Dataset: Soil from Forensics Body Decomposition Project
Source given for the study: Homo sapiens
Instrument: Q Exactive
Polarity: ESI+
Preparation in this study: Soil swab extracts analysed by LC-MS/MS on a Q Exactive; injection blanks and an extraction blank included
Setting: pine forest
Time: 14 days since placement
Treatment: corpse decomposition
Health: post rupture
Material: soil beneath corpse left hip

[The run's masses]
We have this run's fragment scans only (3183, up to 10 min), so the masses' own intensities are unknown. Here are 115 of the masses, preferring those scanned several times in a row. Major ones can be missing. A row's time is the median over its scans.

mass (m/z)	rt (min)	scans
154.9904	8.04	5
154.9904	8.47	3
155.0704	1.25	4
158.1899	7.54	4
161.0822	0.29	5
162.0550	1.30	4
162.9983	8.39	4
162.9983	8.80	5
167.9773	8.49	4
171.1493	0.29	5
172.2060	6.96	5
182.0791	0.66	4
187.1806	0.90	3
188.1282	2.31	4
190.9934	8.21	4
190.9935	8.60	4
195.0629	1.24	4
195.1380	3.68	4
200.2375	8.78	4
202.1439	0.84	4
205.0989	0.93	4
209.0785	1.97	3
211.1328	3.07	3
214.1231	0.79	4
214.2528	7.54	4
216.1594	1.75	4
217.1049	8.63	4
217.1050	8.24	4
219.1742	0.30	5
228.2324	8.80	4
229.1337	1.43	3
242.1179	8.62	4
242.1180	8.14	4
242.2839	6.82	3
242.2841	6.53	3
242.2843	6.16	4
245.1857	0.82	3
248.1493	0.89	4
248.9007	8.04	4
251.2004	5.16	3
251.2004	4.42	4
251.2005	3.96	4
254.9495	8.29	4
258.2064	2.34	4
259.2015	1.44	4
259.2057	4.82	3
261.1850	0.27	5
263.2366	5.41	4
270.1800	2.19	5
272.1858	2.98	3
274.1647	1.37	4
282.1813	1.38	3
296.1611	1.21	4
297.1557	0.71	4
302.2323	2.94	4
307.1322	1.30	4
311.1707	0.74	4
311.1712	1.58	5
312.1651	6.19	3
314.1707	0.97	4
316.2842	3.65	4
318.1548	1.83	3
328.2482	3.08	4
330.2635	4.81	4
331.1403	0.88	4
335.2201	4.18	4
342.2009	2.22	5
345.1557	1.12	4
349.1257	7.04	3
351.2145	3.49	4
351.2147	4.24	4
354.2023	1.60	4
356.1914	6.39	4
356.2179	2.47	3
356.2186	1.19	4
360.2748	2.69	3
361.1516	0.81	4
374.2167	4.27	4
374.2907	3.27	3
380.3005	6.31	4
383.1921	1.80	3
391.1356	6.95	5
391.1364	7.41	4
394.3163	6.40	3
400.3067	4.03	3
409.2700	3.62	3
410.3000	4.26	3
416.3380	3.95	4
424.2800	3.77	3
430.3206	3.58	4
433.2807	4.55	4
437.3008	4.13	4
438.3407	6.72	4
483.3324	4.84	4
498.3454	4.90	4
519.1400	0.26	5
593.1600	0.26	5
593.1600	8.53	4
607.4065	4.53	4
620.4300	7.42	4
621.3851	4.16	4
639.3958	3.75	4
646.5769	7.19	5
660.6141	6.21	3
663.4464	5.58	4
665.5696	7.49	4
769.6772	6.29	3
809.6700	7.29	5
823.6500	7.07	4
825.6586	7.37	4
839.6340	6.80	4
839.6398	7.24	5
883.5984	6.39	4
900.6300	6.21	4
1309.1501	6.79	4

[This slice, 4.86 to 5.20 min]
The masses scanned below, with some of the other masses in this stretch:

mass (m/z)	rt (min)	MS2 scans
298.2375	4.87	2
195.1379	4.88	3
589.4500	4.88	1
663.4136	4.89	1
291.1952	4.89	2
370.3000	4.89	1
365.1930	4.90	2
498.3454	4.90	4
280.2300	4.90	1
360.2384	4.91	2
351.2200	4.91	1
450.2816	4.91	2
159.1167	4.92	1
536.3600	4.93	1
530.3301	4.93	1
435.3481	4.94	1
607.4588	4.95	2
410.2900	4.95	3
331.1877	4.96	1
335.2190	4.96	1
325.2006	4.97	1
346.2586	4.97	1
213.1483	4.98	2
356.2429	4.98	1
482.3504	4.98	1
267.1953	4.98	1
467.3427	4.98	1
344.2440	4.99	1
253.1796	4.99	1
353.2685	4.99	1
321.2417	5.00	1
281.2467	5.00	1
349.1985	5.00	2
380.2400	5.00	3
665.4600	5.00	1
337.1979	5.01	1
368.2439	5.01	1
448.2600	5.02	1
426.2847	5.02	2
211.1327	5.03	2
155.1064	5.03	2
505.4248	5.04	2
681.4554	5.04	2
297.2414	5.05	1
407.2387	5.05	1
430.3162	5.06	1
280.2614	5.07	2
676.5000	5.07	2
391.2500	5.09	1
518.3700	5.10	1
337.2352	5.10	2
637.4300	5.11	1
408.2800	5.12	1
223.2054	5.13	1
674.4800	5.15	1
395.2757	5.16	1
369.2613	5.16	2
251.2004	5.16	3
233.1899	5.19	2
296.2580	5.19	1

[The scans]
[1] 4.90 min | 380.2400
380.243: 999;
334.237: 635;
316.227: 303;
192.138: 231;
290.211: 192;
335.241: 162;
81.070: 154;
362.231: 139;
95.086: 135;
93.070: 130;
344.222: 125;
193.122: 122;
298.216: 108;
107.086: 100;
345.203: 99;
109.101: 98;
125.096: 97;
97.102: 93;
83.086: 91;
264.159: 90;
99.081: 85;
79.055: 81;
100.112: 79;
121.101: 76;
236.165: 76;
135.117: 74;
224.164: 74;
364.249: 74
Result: Neutral losses: H2O to 362.231, H2O + NH3 to 345.203. By mass alone: 135.117 C10H15+, 109.101 C8H13+, 107.086 C8H11+, 100.112 C6H14N+, 99.081 C6H11O+, 97.102 C7H13+, 95.086 C7H11+, 93.070 C7H9+, 83.086 C6H11+, 81.070 C6H9+, 79.055 C6H7+.

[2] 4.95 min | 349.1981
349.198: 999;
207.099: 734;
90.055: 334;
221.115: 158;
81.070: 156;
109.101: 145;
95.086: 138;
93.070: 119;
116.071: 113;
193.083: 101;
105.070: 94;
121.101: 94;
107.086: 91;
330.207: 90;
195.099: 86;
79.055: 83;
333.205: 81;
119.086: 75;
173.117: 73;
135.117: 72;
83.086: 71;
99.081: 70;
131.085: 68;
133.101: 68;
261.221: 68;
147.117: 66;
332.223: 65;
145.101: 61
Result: Ion C18H30NaO5+, likely [M+Na]+ of C18H30O5; structure open. Confidence 0.77.
Peak formulas, by exact mass: 79.055 C6H7+; 81.070 C6H9+; 83.086 C6H11+; 93.070 C7H9+; 95.086 C7H11+; 99.081 C6H11O+; 105.070 C8H9+; 107.086 C8H11+; 109.101 C8H13+; 119.086 C9H11+; 131.085 C10H11+; 135.117 C10H15+; 145.101 C11H13+; 147.117 C11H15+; 173.117 C9H17O3+; 193.083 C9H14NaO3+; 195.099 C9H16NaO3+; 207.099 C10H16NaO3+; 221.115 C11H18NaO3+; 349.198 C18H30NaO5+ (precursor)

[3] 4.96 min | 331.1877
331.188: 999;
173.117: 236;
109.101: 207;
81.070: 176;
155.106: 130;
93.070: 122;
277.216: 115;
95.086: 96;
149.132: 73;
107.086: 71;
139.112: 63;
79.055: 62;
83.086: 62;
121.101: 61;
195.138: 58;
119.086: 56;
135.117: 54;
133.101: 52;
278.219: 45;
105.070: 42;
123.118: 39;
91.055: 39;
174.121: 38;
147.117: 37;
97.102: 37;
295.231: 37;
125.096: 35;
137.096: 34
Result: Best ion formula, uncertain: C18H28NaO4+. Confidence 0.53.
Peak formulas, by exact mass: 79.055 C6H7+; 81.070 C6H9+; 83.086 C6H11+; 91.055 C7H7+; 93.070 C7H9+; 95.086 C7H11+; 97.102 C7H13+; 105.070 C8H9+; 107.086 C8H11+; 109.101 C8H13+; 119.086 C9H11+; 135.117 C10H15+; 137.096 C9H13O+; 139.112 C9H15O+; 147.117 C11H15+; 149.132 C11H17+; 155.106 C9H15O2+; 173.117 C9H17O3+; 195.138 C12H19O2+; 331.188 C18H28NaO4+ (precursor)

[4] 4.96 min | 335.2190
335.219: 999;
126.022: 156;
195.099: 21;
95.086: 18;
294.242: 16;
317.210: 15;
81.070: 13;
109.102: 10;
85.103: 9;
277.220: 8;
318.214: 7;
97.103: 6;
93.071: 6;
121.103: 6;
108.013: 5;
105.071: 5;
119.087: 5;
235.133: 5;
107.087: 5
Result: Best ion formula, uncertain: C18H32NaO4+. This scan alone may not settle the call.

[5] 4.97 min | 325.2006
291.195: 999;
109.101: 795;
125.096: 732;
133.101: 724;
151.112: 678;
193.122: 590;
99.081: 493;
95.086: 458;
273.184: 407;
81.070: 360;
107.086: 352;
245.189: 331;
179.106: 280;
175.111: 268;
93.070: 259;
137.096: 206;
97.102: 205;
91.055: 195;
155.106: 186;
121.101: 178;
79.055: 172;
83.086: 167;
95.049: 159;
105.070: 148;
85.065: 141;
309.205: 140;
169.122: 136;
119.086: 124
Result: Ion C18H29O5+, likely [M+H]+ of C18H28O5; structure open. Confidence 0.84.
Peak formulas, by exact mass: 79.055 C6H7+; 81.070 C6H9+; 83.086 C6H11+; 85.065 C5H9O+; 91.055 C7H7+; 93.070 C7H9+; 95.049 C6H7O+; 95.086 C7H11+; 97.102 C7H13+; 99.081 C6H11O+; 105.070 C8H9+; 107.086 C8H11+; 109.101 C8H13+; 119.086 C9H11+; 137.096 C9H13O+; 151.112 C10H15O+; 155.106 C9H15O2+; 169.122 C10H17O2+; 175.111 C12H15O+; 179.106 C11H15O2+; 193.122 C12H17O2+; 245.189 C17H25O+

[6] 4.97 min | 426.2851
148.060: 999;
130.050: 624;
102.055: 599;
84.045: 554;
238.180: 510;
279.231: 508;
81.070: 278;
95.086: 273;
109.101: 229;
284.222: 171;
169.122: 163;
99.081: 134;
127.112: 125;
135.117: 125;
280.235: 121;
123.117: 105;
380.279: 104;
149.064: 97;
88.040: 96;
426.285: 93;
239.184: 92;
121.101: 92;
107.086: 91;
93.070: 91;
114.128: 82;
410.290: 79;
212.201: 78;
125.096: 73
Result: Ion C23H40NO6+, likely [M+H]+ of C23H39NO6; structure open. Confidence 0.82.
Peak formulas, by exact mass: 81.070 C6H9+; 84.045 C4H6NO+; 88.040 C3H6NO2+; 93.070 C7H9+; 95.086 C7H11+; 99.081 C6H11O+; 102.055 C4H8NO2+; 107.086 C8H11+; 109.101 C8H13+; 114.128 C7H16N+; 123.117 C9H15+; 127.112 C8H15O+; 130.050 C5H8NO3+; 135.117 C10H15+; 148.060 C5H10NO4+; 169.122 C10H17O2+; 212.201 C13H26NO+; 238.180 C14H24NO2+; 279.231 C18H31O2+; 284.222 C16H30NO3+; 380.279 C22H38NO4+; 426.285 C23H40NO6+ (precursor)

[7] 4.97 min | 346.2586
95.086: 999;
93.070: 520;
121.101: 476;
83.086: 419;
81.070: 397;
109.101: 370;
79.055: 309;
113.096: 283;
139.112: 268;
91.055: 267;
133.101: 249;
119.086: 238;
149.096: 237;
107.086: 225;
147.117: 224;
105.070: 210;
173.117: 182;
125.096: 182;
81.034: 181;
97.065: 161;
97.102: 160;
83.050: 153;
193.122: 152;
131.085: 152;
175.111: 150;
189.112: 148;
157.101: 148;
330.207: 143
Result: Ion C18H36NO5+, likely [M+NH4]+ of C18H32O5; structure open. Confidence 0.94.
Peak formulas, by exact mass: 79.055 C6H7+; 81.034 C5H5O+; 81.070 C6H9+; 83.050 C5H7O+; 83.086 C6H11+; 91.055 C7H7+; 93.070 C7H9+; 95.086 C7H11+; 97.065 C6H9O+; 97.102 C7H13+; 105.070 C8H9+; 107.086 C8H11+; 109.101 C8H13+; 113.096 C7H13O+; 119.086 C9H11+; 131.085 C10H11+; 139.112 C9H15O+; 147.117 C11H15+; 149.096 C10H13O+; 157.101 C12H13+; 173.117 C9H17O3+; 189.112 C9H17O4+

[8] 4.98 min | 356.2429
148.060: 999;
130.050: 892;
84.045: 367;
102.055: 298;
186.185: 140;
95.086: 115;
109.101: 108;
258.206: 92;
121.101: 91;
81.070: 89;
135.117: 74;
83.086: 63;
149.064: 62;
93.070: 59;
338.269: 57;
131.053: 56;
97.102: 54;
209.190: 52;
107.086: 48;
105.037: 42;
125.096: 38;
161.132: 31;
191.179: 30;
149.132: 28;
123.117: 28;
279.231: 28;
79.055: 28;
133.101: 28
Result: The ion is C19H34NO5+. Confidence 1.00.
Peak formulas, by exact mass: 81.070 C6H9+; 83.086 C6H11+; 84.045 C4H6NO+; 93.070 C7H9+; 95.086 C7H11+; 97.102 C7H13+; 102.055 C4H8NO2+; 107.086 C8H11+; 109.101 C8H13+; 130.050 C5H8NO3+; 135.117 C10H15+; 148.060 C5H10NO4+; 186.185 C11H24NO+; 209.190 C14H25O+; 258.206 C14H28NO3+

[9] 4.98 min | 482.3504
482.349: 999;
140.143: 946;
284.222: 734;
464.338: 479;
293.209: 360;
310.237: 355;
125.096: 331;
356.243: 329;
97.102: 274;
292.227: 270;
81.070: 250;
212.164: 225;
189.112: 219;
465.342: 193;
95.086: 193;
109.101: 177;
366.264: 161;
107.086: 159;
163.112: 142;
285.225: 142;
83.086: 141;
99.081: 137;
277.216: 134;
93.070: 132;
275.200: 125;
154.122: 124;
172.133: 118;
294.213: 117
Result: By mass alone: 140.143 C9H18N+, 109.101 C8H13+, 107.086 C8H11+, 99.081 C6H11O+, 97.102 C7H13+, 95.086 C7H11+, 93.070 C7H9+, 83.086 C6H11+, 81.070 C6H9+.

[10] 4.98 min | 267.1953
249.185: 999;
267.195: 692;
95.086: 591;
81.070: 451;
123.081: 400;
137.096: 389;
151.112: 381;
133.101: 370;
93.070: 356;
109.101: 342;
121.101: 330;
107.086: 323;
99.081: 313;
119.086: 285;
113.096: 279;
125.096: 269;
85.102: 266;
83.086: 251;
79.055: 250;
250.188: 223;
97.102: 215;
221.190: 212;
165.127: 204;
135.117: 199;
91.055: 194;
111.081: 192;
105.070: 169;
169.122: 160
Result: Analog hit: FA 18:2;O3 | [M+H-2H2O]+ | delta -26.0157 | -C2H2. Ion formula C16H27O3+. The scaffold is a hypothesis.
Peak formulas, by exact mass: 79.055 C6H7+; 81.070 C6H9+; 83.086 C6H11+; 91.055 C7H7+; 93.070 C7H9+; 95.086 C7H11+; 97.102 C7H13+; 99.081 C6H11O+; 105.070 C8H9+; 107.086 C8H11+; 109.101 C8H13+; 111.081 C7H11O+; 119.086 C9H11+; 123.081 C8H11O+; 135.117 C10H15+; 137.096 C9H13O+; 151.112 C10H15O+; 221.190 C15H25O+; 249.185 C16H25O2+; 267.195 C16H27O3+ (precursor)

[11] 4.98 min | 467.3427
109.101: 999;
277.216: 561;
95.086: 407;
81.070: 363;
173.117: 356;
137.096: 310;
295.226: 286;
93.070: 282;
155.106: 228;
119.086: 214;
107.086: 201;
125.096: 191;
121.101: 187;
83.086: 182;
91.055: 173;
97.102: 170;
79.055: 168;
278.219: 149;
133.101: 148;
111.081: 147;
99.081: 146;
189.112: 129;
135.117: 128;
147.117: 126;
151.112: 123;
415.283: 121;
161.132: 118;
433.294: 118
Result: By mass alone: 173.117 C9H17O3+, 161.132 C12H17+, 147.117 C11H15+, 137.096 C9H13O+, 135.117 C10H15+, 119.086 C9H11+, 111.081 C7H11O+, 109.101 C8H13+, 107.086 C8H11+, 99.081 C6H11O+, 97.102 C7H13+, 95.086 C7H11+, 93.070 C7H9+, 91.055 C7H7+, 83.086 C6H11+, 81.070 C6H9+, 79.055 C6H7+. Commonly read as 91.055 (benzyl or tropylium), though other structures fit.

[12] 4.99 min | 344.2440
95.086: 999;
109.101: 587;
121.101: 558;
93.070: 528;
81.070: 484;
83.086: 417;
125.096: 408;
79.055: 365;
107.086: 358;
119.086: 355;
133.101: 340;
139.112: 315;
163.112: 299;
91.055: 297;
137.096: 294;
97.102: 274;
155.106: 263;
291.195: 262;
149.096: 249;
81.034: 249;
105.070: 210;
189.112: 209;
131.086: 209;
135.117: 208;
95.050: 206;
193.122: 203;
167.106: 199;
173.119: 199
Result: Ion C18H34NO5+, likely [M+NH4]+ of C18H30O5; structure open. Confidence 0.92.
Peak formulas, by exact mass: 79.055 C6H7+; 81.034 C5H5O+; 81.070 C6H9+; 83.086 C6H11+; 91.055 C7H7+; 93.070 C7H9+; 95.050 C6H7O+; 95.086 C7H11+; 97.102 C7H13+; 105.070 C8H9+; 107.086 C8H11+; 109.101 C8H13+; 119.086 C9H11+; 131.086 C10H11+; 135.117 C10H15+; 137.096 C9H13O+; 139.112 C9H15O+; 149.096 C10H13O+; 155.106 C9H15O2+; 163.112 C11H15O+; 167.106 C10H15O2+; 173.119 C12H15N+•; 189.112 C9H17O4+; 291.195 C18H27O3+

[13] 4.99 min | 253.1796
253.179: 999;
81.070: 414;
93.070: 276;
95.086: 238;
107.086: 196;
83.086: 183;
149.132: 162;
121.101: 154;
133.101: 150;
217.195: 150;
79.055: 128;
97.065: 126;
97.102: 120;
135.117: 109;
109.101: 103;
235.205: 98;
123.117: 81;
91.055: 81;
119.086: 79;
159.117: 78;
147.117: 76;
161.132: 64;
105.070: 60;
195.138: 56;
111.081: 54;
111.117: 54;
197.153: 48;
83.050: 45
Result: The ion is C15H25O3+. Confidence 0.99.
Peak formulas, by exact mass: 79.055 C6H7+; 81.070 C6H9+; 83.050 C5H7O+; 83.086 C6H11+; 91.055 C7H7+; 93.070 C7H9+; 95.086 C7H11+; 97.065 C6H9O+; 97.102 C7H13+; 105.070 C8H9+; 107.086 C8H11+; 109.101 C8H13+; 111.081 C7H11O+; 111.117 C8H15+; 119.086 C9H11+; 123.117 C9H15+; 135.117 C10H15+; 147.117 C11H15+; 149.132 C11H17+; 159.117 C12H15+; 161.132 C12H17+; 195.138 C12H19O2+; 197.153 C12H21O2+; 253.179 C15H25O3+ (precursor)

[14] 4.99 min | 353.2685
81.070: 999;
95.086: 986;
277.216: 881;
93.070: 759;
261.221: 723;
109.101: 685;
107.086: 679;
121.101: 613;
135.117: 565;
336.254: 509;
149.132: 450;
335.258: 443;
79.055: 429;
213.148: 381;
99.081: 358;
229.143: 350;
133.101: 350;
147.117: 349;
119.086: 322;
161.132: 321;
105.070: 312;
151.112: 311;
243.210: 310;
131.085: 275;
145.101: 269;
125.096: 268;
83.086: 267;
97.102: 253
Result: Ion C21H37O4+, likely [M+H]+ of C21H36O4; structure open. Confidence 0.94.
Peak formulas, by exact mass: 79.055 C6H7+; 81.070 C6H9+; 83.086 C6H11+; 93.070 C7H9+; 95.086 C7H11+; 97.102 C7H13+; 99.081 C6H11O+; 105.070 C8H9+; 107.086 C8H11+; 109.101 C8H13+; 119.086 C9H11+; 131.085 C10H11+; 135.117 C10H15+; 145.101 C11H13+; 147.117 C11H15+; 149.132 C11H17+; 151.112 C10H15O+; 161.132 C12H17+; 213.148 C12H21O3+; 229.143 C12H21O4+; 243.210 C18H27+; 261.221 C18H29O+; 277.216 C18H29O2+; 335.258 C21H35O3+

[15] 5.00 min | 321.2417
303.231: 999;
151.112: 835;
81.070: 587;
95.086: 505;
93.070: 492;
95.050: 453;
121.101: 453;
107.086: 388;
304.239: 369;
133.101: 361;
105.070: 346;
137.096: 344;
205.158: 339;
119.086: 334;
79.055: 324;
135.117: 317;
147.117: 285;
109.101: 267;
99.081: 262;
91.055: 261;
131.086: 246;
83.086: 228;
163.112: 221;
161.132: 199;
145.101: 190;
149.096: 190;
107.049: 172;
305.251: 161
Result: Formula C20H32O3, ion [M+H]+. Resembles 6-Oxocativic acid (CC1=CC(=O)C2C(C)(C)CCCC2(C)C1CCC(C)CC(=O)O) but not peak for peak; possibly an isomer. The spectrum does not separate it from CC1=C(CCC(C)CC(=O)O)C2(C)CCCC(C)(C)C2C(=O)C1.
Peak formulas, by exact mass: 79.055 C6H7+; 81.070 C6H9+; 83.086 C6H11+; 91.055 C7H7+; 93.070 C7H9+; 95.086 C7H11+; 105.070 C8H9+; 107.086 C8H11+; 109.101 C8H13+; 119.086 C9H11+; 131.086 C10H11+; 135.117 C10H15+; 137.096 C9H13O+; 145.101 C11H13+; 147.117 C11H15+; 149.096 C10H13O+; 151.112 C10H15O+; 161.132 C12H17+; 163.112 C11H15O+; 303.231 C20H31O2+

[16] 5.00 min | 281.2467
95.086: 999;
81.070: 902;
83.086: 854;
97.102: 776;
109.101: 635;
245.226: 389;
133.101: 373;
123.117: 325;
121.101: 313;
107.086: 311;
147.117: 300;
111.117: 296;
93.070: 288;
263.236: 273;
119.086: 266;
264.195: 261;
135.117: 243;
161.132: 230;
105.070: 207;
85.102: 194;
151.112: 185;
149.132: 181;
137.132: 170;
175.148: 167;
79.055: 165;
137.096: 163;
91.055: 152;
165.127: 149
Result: The ion is C18H33O2+. Confidence 1.00.
Peak formulas, by exact mass: 79.055 C6H7+; 81.070 C6H9+; 83.086 C6H11+; 85.102 C6H13+; 91.055 C7H7+; 93.070 C7H9+; 95.086 C7H11+; 97.102 C7H13+; 105.070 C8H9+; 107.086 C8H11+; 109.101 C8H13+; 111.117 C8H15+; 119.086 C9H11+; 123.117 C9H15+; 135.117 C10H15+; 137.096 C9H13O+; 137.132 C10H17+; 147.117 C11H15+; 149.132 C11H17+; 151.112 C10H15O+; 165.127 C11H17O+; 245.226 C18H29+

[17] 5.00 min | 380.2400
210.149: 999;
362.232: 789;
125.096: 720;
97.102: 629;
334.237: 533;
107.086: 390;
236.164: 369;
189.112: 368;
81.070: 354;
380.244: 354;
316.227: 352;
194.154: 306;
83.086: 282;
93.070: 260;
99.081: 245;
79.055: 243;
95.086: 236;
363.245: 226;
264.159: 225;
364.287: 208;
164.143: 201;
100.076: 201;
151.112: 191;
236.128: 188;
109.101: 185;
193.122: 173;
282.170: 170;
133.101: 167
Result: By mass alone: 164.143 C11H18N+, 109.101 C8H13+, 107.086 C8H11+, 100.076 C5H10NO+, 99.081 C6H11O+, 97.102 C7H13+, 95.086 C7H11+, 93.070 C7H9+, 83.086 C6H11+, 81.070 C6H9+, 79.055 C6H7+. Tentative formulas, best first: C19H35NNaO5+, score 0.26.

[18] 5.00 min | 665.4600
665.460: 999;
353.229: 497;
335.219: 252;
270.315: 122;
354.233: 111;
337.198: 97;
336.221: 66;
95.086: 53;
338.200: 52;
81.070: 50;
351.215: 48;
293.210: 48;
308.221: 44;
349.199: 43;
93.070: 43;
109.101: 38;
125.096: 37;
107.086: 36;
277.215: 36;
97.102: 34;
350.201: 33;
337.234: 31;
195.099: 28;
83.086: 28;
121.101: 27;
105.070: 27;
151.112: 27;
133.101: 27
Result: Ion C36H66NaO9+, likely [M+Na]+ of C36H66O9; structure open. Confidence 0.74.
Peak formulas, by exact mass: 81.070 C6H9+; 83.086 C6H11+; 93.070 C7H9+; 95.086 C7H11+; 97.102 C7H13+; 105.070 C8H9+; 107.086 C8H11+; 109.101 C8H13+; 151.112 C10H15O+; 195.099 C9H16NaO3+; 335.219 C18H32NaO4+; 337.198 C17H30NaO5+; 337.234 C18H34NaO4+; 349.199 C18H30NaO5+; 351.215 C18H32NaO5+; 353.229 C18H34NaO5+; 665.460 C36H66NaO9+ (precursor)

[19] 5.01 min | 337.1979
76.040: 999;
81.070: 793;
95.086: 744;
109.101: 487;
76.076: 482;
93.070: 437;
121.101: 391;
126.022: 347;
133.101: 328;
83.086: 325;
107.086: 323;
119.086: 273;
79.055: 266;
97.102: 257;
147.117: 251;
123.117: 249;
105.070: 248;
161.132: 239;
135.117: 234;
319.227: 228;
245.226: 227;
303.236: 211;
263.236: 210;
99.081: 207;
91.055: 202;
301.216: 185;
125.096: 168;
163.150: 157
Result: By mass alone: 161.132 C12H17+, 147.117 C11H15+, 135.117 C10H15+, 123.117 C9H15+, 119.086 C9H11+, 109.101 C8H13+, 107.086 C8H11+, 105.070 C8H9+, 99.081 C6H11O+, 97.102 C7H13+, 95.086 C7H11+, 93.070 C7H9+, 91.055 C7H7+, 83.086 C6H11+, 81.070 C6H9+, 79.055 C6H7+, 76.076 C3H10NO+, 76.040 C2H6NO2+. Commonly read as 91.055 (benzyl or tropylium), though other structures fit.

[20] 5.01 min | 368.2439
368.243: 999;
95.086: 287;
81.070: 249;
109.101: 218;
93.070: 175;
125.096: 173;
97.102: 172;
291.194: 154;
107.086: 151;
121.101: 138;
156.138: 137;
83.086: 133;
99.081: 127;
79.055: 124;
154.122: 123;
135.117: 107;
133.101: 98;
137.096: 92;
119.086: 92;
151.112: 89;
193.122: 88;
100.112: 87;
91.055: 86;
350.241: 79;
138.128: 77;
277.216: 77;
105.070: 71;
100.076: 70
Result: Tentative formulas, best first: C20H34NO5+, score 0.69. Assuming C20H34NO5+: fragments: 277.216 C18H29O2+, 193.122 C12H17O2+, 156.138 C9H18NO+, 154.122 C9H16NO+, 151.112 C10H15O+, 137.096 C9H13O+, 135.117 C10H15+, 119.086 C9H11+, 109.101 C8H13+, 107.086 C8H11+, 105.070 C8H9+, 99.081 C6H11O+, 97.102 C7H13+, 95.086 C7H11+, 93.070 C7H9+, 91.055 C7H7+, 83.086 C6H11+, 81.070 C6H9+, 79.055 C6H7+.

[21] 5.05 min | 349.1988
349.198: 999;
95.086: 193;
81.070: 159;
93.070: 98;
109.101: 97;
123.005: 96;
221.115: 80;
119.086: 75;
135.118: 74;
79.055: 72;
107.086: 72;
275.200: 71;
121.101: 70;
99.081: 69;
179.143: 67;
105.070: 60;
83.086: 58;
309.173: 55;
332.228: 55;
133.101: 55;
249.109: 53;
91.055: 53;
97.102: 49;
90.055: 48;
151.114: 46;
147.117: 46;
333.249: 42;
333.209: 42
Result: Ion C18H30NaO5+, likely [M+Na]+ of C18H30O5; structure open. This scan alone may not settle the call. Confidence 0.71.
Peak formulas, by exact mass: 79.055 C6H7+; 81.070 C6H9+; 83.086 C6H11+; 91.055 C7H7+; 93.070 C7H9+; 95.086 C7H11+; 97.102 C7H13+; 99.081 C6H11O+; 105.070 C8H9+; 107.086 C8H11+; 109.101 C8H13+; 119.086 C9H11+; 123.005 C4H4NaO3+; 147.117 C11H15+; 179.143 C12H19O+; 221.115 C11H18NaO3+; 249.109 C12H18NaO4+; 275.200 C18H27O2+; 349.198 C18H30NaO5+ (precursor)

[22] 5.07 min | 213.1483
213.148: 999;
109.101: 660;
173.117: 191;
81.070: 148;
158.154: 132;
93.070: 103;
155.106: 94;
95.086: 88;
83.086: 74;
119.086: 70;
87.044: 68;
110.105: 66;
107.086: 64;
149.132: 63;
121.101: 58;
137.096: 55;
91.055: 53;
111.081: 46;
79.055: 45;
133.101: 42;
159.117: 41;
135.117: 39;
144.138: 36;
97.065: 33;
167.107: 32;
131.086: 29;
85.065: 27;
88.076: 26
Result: The ion is C12H21O3+. Possibly formed in the source. Confidence 1.00.
Peak formulas, by exact mass: 79.055 C6H7+; 81.070 C6H9+; 83.086 C6H11+; 85.065 C5H9O+; 87.044 C4H7O2+; 91.055 C7H7+; 93.070 C7H9+; 95.086 C7H11+; 97.065 C6H9O+; 107.086 C8H11+; 109.101 C8H13+; 111.081 C7H11O+; 119.086 C9H11+; 131.086 C10H11+; 135.117 C10H15+; 137.096 C9H13O+; 149.132 C11H17+; 155.106 C9H15O2+; 159.117 C12H15+; 167.107 C10H15O2+; 173.117 C9H17O3+; 213.148 C12H21O3+ (precursor)

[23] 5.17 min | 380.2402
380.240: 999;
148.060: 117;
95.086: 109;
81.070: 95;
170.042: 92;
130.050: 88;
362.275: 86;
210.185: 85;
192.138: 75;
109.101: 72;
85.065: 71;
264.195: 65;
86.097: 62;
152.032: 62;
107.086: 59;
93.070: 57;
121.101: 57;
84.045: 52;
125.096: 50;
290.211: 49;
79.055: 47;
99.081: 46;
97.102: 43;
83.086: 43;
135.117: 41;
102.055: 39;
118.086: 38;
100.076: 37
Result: Likely 2-(tetradecanoylamino)pentanedioic acid, CCCCCCCCCCCCCC(=O)NC(CCC(=O)O)C(=O)O or a close isomer (C19H35NO5, [M+Na]+). Another ion of the same compound would help confirm this. Confidence 0.79.
Peak formulas, by exact mass: 79.055 C6H7+; 81.070 C6H9+; 83.086 C6H11+; 84.045 C4H6NO+; 85.065 C5H9O+; 86.097 C5H12N+; 93.070 C7H9+; 95.086 C7H11+; 97.102 C7H13+; 99.081 C6H11O+; 100.076 C5H10NO+; 102.055 C4H8NO2+; 107.086 C8H11+; 109.101 C8H13+; 118.086 C5H12NO2+; 130.050 C5H8NO3+; 135.117 C10H15+; 148.060 C5H10NO4+; 152.032 C5H7NNaO3+; 170.042 C5H9NNaO4+; 192.138 C12H18NO+; 210.185 C13H24NO+; 264.195 C16H26NO2+; 290.211 C18H28NO2+; 380.240 C19H35NNaO5+ (precursor)

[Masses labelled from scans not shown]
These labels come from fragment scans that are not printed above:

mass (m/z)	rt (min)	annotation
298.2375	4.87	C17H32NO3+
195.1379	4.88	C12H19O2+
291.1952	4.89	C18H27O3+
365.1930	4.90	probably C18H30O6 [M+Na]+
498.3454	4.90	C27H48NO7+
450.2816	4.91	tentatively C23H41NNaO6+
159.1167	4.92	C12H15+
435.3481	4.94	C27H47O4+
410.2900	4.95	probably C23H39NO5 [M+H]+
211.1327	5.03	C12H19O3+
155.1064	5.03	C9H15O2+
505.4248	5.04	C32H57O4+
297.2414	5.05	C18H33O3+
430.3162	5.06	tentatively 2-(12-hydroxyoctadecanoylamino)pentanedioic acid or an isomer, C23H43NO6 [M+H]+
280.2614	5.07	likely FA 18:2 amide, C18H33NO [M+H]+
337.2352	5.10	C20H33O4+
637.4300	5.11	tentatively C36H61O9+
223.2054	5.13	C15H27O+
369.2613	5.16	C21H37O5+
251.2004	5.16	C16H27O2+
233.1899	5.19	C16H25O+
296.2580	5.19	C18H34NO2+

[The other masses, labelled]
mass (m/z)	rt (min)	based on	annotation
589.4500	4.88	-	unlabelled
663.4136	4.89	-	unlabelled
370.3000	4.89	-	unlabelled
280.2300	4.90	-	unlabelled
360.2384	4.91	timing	probably [M+NH4]+ of the molecule that gives 365.1930 (C18H30O6)
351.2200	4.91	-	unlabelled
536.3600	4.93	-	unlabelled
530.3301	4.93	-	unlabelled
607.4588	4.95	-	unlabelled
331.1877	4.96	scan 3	tentatively C18H28NaO4+
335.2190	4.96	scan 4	tentatively C18H32NaO4+
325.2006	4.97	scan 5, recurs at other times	probably C18H28O5 [M+H]+ (perhaps background, or a peak's tail)
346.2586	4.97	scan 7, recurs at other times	probably C18H32O5 [M+NH4]+ (perhaps background, or a peak's tail)
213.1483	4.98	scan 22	C12H21O3+
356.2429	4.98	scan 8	C19H34NO5+
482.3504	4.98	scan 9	unlabelled
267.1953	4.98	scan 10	C16H27O3+
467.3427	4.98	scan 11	unlabelled
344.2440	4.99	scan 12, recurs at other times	probably C18H30O5 [M+NH4]+ (perhaps background, or a peak's tail)
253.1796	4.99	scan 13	C15H25O3+
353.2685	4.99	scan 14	probably C21H36O4 [M+H]+
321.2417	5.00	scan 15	tentatively 6-Oxocativic acid or an isomer, C20H32O3 [M+H]+
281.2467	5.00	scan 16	C18H33O2+
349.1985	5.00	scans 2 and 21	probably C18H30O5 [M+Na]+
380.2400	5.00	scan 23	likely 2-(tetradecanoylamino)pentanedioic acid or an isomer, C19H35NO5 [M+Na]+
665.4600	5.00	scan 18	probably C36H66O9 [M+Na]+
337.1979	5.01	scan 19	unlabelled
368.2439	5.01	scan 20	unlabelled
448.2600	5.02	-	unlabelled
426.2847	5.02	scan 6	probably C23H39NO6 [M+H]+
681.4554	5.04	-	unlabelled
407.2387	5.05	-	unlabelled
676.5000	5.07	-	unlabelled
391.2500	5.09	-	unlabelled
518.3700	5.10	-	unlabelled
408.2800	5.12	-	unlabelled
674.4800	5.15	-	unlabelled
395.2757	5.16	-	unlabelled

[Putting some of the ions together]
- At 4.90 min, 2 masses probably come from one molecule, C18H30O6: 365.1930 [M+Na]+ and 360.2384 [M+NH4]+.